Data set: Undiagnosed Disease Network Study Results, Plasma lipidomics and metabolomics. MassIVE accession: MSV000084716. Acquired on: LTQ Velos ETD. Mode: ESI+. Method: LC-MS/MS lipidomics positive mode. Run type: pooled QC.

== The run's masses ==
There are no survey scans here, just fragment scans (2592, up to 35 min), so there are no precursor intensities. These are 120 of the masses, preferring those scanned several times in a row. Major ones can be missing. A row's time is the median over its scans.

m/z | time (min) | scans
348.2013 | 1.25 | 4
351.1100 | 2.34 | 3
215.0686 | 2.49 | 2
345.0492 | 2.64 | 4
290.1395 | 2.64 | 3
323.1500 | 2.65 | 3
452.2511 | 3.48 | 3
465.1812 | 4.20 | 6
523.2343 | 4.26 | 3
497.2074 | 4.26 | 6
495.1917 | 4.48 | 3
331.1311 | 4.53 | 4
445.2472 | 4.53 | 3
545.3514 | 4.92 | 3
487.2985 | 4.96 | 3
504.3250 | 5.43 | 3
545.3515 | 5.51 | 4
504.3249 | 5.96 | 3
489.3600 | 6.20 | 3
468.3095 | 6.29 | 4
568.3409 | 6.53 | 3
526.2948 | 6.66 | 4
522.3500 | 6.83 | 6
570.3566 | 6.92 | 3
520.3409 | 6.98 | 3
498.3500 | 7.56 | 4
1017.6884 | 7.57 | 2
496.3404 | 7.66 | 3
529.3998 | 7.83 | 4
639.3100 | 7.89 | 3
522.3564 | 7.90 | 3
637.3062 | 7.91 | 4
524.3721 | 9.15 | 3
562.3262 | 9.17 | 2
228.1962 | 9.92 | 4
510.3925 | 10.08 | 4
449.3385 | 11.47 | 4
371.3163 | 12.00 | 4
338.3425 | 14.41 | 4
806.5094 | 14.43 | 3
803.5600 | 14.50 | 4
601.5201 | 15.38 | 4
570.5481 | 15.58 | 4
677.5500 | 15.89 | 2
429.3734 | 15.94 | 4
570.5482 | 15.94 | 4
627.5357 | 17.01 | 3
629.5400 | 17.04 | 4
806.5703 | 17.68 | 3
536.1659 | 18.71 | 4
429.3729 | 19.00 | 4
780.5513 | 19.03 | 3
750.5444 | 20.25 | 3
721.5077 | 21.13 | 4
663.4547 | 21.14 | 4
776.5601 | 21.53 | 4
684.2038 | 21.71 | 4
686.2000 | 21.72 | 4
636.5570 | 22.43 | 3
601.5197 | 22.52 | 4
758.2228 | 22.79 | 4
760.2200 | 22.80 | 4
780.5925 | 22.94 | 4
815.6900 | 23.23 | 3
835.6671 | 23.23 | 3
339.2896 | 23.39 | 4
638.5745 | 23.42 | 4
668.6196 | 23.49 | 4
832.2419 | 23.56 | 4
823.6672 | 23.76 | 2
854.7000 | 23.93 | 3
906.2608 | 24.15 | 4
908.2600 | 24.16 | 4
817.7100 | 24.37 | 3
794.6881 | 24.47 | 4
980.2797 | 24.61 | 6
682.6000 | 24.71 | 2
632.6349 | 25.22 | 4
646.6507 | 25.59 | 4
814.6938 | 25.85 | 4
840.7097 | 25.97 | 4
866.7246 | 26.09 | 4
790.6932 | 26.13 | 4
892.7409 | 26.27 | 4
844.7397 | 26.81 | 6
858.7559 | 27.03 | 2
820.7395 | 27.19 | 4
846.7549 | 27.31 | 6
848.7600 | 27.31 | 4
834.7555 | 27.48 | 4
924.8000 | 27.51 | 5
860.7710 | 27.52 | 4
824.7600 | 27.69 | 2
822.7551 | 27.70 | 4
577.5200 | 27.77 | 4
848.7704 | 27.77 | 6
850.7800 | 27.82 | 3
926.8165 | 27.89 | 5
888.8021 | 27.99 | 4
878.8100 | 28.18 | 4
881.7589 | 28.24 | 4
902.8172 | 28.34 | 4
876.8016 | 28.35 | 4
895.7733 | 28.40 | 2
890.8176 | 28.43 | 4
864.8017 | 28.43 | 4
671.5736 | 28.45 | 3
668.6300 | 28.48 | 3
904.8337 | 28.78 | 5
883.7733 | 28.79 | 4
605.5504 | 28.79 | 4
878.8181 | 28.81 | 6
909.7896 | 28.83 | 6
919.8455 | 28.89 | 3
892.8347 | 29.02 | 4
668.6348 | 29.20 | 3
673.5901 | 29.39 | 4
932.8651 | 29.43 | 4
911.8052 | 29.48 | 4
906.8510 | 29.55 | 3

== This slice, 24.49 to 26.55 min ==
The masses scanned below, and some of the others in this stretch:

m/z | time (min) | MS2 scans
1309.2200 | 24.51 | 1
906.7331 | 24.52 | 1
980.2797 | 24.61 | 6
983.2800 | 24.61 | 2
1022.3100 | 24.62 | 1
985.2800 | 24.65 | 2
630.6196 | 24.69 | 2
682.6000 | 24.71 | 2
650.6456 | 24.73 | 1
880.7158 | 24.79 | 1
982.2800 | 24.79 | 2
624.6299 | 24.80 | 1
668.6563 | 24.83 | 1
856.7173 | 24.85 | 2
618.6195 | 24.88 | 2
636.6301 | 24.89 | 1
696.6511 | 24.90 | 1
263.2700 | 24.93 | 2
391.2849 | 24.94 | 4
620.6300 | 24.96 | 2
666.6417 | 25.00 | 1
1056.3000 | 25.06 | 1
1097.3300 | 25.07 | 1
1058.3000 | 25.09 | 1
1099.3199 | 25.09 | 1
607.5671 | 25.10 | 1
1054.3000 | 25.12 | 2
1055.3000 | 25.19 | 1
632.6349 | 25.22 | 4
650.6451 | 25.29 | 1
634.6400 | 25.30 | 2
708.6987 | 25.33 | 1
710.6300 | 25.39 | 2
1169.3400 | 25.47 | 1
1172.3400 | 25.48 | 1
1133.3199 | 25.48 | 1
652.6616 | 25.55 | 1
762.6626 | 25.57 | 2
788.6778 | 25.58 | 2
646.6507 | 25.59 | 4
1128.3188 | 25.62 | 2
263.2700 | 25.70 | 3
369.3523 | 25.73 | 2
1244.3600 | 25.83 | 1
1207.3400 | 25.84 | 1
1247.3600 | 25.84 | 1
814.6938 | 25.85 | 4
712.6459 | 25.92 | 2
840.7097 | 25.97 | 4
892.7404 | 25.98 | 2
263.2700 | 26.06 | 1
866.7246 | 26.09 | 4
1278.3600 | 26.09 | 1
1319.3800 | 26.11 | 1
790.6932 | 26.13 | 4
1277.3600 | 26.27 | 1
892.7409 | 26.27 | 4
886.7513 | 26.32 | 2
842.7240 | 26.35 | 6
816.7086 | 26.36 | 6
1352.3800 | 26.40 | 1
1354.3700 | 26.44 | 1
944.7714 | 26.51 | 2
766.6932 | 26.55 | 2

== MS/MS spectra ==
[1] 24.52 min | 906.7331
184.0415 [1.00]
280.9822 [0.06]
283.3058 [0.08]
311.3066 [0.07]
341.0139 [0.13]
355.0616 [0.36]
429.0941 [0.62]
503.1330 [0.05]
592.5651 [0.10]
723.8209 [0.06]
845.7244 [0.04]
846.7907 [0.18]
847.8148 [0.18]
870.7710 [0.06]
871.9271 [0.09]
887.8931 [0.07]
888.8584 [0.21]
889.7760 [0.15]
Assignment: Tentative composition C54H101NO7P+. A better scan would help confirm this.

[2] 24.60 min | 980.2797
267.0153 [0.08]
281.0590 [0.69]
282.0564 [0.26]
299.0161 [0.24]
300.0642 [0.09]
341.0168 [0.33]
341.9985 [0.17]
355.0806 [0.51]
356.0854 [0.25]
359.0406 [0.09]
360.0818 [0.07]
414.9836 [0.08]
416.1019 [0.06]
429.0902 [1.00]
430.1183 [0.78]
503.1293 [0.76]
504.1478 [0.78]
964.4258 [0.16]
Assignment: C45H51NNaO22+; most likely C45H51NO22 as [M+Na]+. No structure assigned. A better scan would help confirm this.
Assigned peaks: 267.0153: C11H7O8+ | 281.0590: C18H10NaO2+ | 299.0161: C13H8NaO7+ | 300.0642: C17H11NNaO3+ | 359.0406: C17H11O9+ | 416.1019: C11H23NNaO14+ | 503.1293: C35H19O4+ | 504.1478: C22H27NNaO11+

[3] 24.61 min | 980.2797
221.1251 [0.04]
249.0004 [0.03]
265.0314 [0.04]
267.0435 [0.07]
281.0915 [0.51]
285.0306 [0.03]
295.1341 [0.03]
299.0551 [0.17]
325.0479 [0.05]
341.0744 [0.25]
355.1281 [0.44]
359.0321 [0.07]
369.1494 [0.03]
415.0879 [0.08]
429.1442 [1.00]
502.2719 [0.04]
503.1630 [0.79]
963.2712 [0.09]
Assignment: C45H51NNaO22+; most likely C45H51NO22 as [M+Na]+. No structure assigned. A better scan would help confirm this.
Assigned peaks: 299.0551: C16H11O6+ | 325.0479: C19H10NaO4+ | 341.0744: C14H15NO9+• | 355.1281: C16H21NO8+• | 415.0879: C17H19O12+ | 429.1442: C22H23NO8+•

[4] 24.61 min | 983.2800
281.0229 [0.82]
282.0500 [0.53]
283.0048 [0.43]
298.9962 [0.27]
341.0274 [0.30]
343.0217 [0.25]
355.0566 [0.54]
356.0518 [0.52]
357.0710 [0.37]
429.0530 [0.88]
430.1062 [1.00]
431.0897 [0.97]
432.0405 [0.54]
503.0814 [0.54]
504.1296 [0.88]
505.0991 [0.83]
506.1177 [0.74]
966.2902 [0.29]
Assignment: Reads as siloxane background ion. A better scan would help confirm this.

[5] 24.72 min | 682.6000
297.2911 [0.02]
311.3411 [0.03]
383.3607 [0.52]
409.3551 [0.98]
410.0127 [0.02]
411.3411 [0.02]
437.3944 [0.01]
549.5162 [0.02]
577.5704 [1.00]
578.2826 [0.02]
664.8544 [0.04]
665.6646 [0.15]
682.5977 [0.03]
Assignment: Composition C41H80NO6+; not identified further. A better scan would help confirm this.

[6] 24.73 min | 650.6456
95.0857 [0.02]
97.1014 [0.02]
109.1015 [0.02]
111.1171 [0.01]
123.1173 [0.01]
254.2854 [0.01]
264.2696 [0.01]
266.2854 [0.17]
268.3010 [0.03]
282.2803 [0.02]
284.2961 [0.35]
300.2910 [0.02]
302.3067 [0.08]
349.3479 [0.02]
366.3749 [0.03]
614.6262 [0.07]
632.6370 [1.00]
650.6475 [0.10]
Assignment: Tentatively the lipid Cer 42:1;O2 (C42H83NO3, [M+H]+).
Assigned peaks: 266.2854: C18H36N+ | 284.2961: C18H38NO+ | 302.3067: C18H40NO2+ | 614.6262: C42H80NO+ loss of 2 H2O | 632.6370: C42H82NO2+ loss of H2O | 650.6475: precursor

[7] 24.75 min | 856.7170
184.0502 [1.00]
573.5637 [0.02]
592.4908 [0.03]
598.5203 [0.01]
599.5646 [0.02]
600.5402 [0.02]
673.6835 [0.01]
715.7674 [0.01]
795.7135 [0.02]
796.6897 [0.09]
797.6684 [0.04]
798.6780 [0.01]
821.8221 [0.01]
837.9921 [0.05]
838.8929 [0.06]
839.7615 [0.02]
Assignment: Tentative composition C50H99NO7P+. A better scan would help confirm this.

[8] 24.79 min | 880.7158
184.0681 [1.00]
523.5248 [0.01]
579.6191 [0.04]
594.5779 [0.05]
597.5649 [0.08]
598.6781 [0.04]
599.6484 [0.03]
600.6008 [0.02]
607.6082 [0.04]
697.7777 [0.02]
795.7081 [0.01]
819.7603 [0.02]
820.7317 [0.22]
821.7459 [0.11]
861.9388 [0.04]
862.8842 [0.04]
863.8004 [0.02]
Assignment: Composition C52H99NO7P+; not identified further. A better scan would help confirm this.

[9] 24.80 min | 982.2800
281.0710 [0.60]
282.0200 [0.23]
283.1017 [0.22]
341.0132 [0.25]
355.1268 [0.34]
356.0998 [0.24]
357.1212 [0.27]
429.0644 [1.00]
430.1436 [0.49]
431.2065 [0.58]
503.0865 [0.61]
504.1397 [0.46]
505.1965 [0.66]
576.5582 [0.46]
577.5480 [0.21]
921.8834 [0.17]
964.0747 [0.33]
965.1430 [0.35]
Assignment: Tentative composition C43H52NO25+. A better scan would help confirm this.
Assigned peaks: 283.1017: C10H19O9+ | 341.0132: C13H9O11+ | 355.1268: C16H21NO8+• | 356.0998: C15H18NO9+ | 357.1212: C19H19NO6+• | 430.1436: C29H20NO3+ | 431.2065: C24H31O7+ | 505.1965: C40H25+

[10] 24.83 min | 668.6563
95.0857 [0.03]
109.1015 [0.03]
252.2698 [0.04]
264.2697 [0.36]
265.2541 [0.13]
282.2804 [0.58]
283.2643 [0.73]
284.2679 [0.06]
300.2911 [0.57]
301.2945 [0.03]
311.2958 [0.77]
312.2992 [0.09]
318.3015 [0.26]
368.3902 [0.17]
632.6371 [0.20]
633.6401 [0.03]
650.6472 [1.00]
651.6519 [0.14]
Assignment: Likely the lipid Cer 42:0;O3 (C42H85NO4, [M+H]+).
Assigned peaks: 252.2698: C17H34N+ | 264.2697: C18H34N+ | 265.2541: C18H33O+ | 282.2804: C18H36NO+ | 283.2643: C18H35O2+ | 300.2911: C18H38NO2+ | 311.2958: C20H39O2+ | 318.3015: C18H40NO3+ | 368.3902: C24H50NO+ | 632.6371: C42H82NO2+ loss of 2 H2O | 650.6472: C42H84NO3+ loss of H2O

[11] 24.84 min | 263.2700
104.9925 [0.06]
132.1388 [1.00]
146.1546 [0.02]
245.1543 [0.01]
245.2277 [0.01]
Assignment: Tentative composition C14H35N2O2+.
Assigned peaks: 132.1388: C7H18NO+ loss of C7H17NO

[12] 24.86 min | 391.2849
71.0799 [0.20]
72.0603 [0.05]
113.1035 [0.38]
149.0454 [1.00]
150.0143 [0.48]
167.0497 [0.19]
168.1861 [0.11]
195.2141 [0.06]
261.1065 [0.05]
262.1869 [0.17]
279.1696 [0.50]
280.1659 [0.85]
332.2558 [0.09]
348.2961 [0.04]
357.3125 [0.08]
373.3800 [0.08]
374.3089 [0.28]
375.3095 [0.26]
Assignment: Composition C24H39O4+; not identified further. A better scan would help confirm this. Much of the strong signal is not assigned to this ion.

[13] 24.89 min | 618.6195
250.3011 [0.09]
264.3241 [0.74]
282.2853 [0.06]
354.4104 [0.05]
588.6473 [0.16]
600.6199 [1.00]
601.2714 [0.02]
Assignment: Composition C41H80NO2+; not identified further. A better scan would help confirm this. Much of the strong signal is not assigned to this ion.

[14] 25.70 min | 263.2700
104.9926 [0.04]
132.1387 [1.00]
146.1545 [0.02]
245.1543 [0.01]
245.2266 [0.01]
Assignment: Tentative composition C14H35N2O2+.
Assigned peaks: 132.1387: C7H18NO+ loss of C7H17NO

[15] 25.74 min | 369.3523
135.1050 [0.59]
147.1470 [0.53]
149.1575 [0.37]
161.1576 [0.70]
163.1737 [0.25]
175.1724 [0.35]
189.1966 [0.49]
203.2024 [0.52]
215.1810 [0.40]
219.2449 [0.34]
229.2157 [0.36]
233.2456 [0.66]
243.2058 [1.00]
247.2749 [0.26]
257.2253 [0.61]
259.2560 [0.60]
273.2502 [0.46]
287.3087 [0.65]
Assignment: Tentative composition C27H45+. A better scan would help confirm this. Much of the strong signal is not assigned to this ion.

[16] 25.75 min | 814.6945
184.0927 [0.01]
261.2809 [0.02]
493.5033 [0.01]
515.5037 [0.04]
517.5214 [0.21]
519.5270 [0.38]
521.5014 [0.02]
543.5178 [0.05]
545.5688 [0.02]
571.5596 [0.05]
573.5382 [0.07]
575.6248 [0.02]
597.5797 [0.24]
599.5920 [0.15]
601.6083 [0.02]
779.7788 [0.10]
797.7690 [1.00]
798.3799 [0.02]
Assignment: Tentative composition C51H92NO6+. A better scan would help confirm this. Much of the strong signal is not assigned to this ion.

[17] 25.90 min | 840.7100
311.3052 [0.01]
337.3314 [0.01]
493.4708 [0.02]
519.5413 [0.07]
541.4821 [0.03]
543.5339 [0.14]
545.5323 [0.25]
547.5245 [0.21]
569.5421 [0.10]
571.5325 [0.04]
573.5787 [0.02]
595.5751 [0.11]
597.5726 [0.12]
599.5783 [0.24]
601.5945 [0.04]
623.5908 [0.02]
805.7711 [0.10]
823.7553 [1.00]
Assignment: Tentative composition C53H94NO6+.

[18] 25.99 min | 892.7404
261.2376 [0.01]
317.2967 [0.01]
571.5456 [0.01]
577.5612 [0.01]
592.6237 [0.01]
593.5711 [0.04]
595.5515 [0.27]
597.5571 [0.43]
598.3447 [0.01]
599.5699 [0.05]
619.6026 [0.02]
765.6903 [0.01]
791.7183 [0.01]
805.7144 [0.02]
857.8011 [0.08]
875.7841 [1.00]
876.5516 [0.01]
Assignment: Tentative composition C57H98NO6+. A better scan would help confirm this. Much of the strong signal is not assigned to this ion.

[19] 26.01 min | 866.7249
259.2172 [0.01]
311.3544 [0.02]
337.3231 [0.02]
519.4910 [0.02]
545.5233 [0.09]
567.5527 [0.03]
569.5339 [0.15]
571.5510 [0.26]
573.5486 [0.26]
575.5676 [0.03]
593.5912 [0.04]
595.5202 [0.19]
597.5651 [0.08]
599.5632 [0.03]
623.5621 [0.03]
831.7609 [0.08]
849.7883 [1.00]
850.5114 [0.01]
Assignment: Tentative composition C55H96NO6+. Much of the strong signal is not assigned to this ion.

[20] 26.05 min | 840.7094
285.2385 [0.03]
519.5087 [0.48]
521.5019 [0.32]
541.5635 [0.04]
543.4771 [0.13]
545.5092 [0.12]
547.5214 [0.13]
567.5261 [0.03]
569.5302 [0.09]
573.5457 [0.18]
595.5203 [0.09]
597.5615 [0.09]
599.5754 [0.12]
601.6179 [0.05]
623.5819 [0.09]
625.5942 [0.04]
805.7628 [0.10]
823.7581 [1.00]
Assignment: Tentative composition C53H94NO6+.

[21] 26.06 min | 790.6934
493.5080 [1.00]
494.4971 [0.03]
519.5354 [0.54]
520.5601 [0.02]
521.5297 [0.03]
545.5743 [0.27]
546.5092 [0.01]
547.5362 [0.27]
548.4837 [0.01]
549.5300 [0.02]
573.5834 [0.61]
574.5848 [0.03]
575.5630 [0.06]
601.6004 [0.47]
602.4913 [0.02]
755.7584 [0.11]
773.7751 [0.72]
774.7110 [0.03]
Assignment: Composition C49H92NO6+; not identified further. A better scan would help confirm this.

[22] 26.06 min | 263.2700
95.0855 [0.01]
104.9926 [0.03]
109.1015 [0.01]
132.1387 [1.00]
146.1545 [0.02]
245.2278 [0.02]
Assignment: Tentative composition C14H35N2O2+.
Assigned peaks: 132.1387: C7H18NO+ loss of C7H17NO

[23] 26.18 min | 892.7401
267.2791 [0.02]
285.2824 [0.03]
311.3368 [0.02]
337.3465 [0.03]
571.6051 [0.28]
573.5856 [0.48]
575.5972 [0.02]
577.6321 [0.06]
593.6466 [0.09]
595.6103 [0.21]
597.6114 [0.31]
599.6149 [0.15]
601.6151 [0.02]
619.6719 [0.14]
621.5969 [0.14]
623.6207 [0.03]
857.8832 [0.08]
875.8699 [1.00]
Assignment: Tentative composition C57H98NO6+.

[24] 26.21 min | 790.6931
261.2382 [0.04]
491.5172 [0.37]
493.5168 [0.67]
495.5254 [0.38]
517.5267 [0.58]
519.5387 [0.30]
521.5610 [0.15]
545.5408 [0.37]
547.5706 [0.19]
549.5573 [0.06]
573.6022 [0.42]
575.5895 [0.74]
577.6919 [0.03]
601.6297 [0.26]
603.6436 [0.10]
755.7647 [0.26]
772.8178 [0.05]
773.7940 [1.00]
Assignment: Tentative composition C49H92NO6+. A better scan would help confirm this.

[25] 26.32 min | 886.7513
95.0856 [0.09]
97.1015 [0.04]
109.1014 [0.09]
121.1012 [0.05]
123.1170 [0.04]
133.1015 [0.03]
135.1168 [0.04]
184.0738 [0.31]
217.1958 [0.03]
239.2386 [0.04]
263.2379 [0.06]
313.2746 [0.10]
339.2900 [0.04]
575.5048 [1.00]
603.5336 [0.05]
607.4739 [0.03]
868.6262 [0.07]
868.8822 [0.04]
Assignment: Low-mass fragments fit 109.1014 C8H13+, 95.0856 C7H11+.

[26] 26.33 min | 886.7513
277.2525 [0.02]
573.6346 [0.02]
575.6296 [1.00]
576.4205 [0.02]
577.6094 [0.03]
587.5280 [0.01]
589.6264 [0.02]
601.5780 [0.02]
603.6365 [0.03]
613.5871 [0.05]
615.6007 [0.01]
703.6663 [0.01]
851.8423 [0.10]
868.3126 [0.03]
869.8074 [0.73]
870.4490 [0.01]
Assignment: Tentative composition C55H100NO7+. A better scan would help confirm this.

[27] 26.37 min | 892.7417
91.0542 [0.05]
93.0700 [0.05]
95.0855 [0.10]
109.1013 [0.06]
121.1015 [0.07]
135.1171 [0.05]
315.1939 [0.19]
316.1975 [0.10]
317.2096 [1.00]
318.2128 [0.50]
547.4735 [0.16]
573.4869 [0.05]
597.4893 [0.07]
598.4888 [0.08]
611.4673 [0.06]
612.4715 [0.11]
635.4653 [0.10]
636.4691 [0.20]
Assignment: Tentative composition C57H98NO6+. A better scan would help confirm this.

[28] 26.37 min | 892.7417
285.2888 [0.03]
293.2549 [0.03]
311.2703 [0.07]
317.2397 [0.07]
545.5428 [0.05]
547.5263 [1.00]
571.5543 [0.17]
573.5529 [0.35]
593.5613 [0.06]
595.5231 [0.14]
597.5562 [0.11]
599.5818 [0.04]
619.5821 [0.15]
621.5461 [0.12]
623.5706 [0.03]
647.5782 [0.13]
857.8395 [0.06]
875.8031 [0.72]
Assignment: Tentative composition C57H98NO6+.
Assigned peaks: 547.5263: C40H67+ | 619.5821: C44H75O+ | 621.5461: C39H73O5+ | 647.5782: C45H75O2+

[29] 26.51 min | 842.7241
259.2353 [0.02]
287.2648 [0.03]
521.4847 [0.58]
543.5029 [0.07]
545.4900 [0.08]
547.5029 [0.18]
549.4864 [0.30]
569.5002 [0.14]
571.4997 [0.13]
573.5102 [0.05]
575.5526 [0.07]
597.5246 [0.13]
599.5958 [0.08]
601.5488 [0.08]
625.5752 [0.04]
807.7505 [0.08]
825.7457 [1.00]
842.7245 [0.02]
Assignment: Tentative composition C53H96NO6+.

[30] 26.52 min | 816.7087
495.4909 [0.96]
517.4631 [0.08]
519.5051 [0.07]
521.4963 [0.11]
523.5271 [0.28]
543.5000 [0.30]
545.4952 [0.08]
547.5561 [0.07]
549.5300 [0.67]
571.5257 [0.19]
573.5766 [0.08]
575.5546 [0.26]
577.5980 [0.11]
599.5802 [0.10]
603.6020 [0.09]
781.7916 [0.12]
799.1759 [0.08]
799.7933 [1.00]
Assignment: Tentative composition C51H94NO6+.

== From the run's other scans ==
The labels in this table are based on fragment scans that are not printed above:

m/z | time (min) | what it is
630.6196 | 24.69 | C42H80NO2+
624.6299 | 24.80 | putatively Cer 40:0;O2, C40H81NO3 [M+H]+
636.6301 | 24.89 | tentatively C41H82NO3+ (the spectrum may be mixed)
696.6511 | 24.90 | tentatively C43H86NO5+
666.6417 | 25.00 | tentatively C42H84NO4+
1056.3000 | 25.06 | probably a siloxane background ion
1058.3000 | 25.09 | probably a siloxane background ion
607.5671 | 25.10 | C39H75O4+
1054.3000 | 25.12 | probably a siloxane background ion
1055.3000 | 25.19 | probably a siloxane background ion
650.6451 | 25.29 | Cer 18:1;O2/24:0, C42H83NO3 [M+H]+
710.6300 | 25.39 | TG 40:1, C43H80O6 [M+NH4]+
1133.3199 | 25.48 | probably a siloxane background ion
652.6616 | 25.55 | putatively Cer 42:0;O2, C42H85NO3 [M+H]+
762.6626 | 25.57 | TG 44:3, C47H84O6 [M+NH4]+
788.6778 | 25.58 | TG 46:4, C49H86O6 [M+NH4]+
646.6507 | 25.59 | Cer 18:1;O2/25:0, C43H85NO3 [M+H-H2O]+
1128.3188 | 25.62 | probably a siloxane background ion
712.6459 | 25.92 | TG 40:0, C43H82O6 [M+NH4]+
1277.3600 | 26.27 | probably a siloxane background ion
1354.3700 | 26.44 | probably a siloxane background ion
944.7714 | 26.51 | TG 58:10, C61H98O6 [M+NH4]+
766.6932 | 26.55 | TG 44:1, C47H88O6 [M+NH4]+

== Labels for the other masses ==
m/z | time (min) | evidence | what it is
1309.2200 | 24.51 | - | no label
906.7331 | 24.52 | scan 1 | tentatively C54H101NO7P+
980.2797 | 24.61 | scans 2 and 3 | probably C45H51NO22 [M+Na]+
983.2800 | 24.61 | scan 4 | probably a siloxane background ion
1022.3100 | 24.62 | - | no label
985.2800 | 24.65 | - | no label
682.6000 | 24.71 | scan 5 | probably C41H80NO6+
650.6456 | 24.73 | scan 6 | tentatively Cer 42:1;O2, C42H83NO3 [M+H]+
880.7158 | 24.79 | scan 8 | probably C52H99NO7P+
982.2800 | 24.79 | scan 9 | tentatively C43H52NO25+
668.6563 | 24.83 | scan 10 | likely Cer 42:0;O3, C42H85NO4 [M+H]+
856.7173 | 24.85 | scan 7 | tentatively C50H99NO7P+
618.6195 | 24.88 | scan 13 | probably C41H80NO2+ (the spectrum may be mixed)
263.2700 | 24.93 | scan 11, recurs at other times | tentatively C14H35N2O2+ (perhaps background, or a peak's tail)
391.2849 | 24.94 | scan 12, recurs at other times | probably C24H39O4+ (the spectrum may be mixed) (perhaps background, or a peak's tail)
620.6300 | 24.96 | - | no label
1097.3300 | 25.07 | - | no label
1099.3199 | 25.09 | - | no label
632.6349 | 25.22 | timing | probably [M+H-H2O]+ of the molecule that gives 650.6451 (Cer 18:1;O2/24:0)
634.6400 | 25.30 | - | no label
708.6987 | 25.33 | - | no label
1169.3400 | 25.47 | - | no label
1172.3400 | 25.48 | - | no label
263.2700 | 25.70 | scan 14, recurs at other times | tentatively C14H35N2O2+ (perhaps background, or a peak's tail)
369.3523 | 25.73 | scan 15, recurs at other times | tentatively C27H45+ (the spectrum may be mixed) (perhaps background, or a peak's tail)
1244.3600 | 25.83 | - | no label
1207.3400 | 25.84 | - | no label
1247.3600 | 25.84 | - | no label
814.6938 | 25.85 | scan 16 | tentatively C51H92NO6+ (the spectrum may be mixed)
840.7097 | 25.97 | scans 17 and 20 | tentatively C53H94NO6+
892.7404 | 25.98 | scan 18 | tentatively C57H98NO6+ (the spectrum may be mixed)
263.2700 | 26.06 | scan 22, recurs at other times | tentatively C14H35N2O2+ (perhaps background, or a peak's tail)
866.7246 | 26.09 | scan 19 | tentatively C55H96NO6+ (the spectrum may be mixed)
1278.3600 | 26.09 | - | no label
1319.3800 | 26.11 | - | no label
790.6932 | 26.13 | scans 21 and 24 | probably C49H92NO6+
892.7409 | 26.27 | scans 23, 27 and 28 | tentatively C57H98NO6+
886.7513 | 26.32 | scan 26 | tentatively C55H100NO7+
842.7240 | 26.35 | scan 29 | tentatively C53H96NO6+
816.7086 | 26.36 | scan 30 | tentatively C51H94NO6+
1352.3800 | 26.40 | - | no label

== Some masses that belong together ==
- At 25.29 min, 2 masses probably come from one molecule, Cer 18:1;O2/24:0 (C42H83NO3): 650.6451 [M+H]+ and 632.6349 [M+H-H2O]+.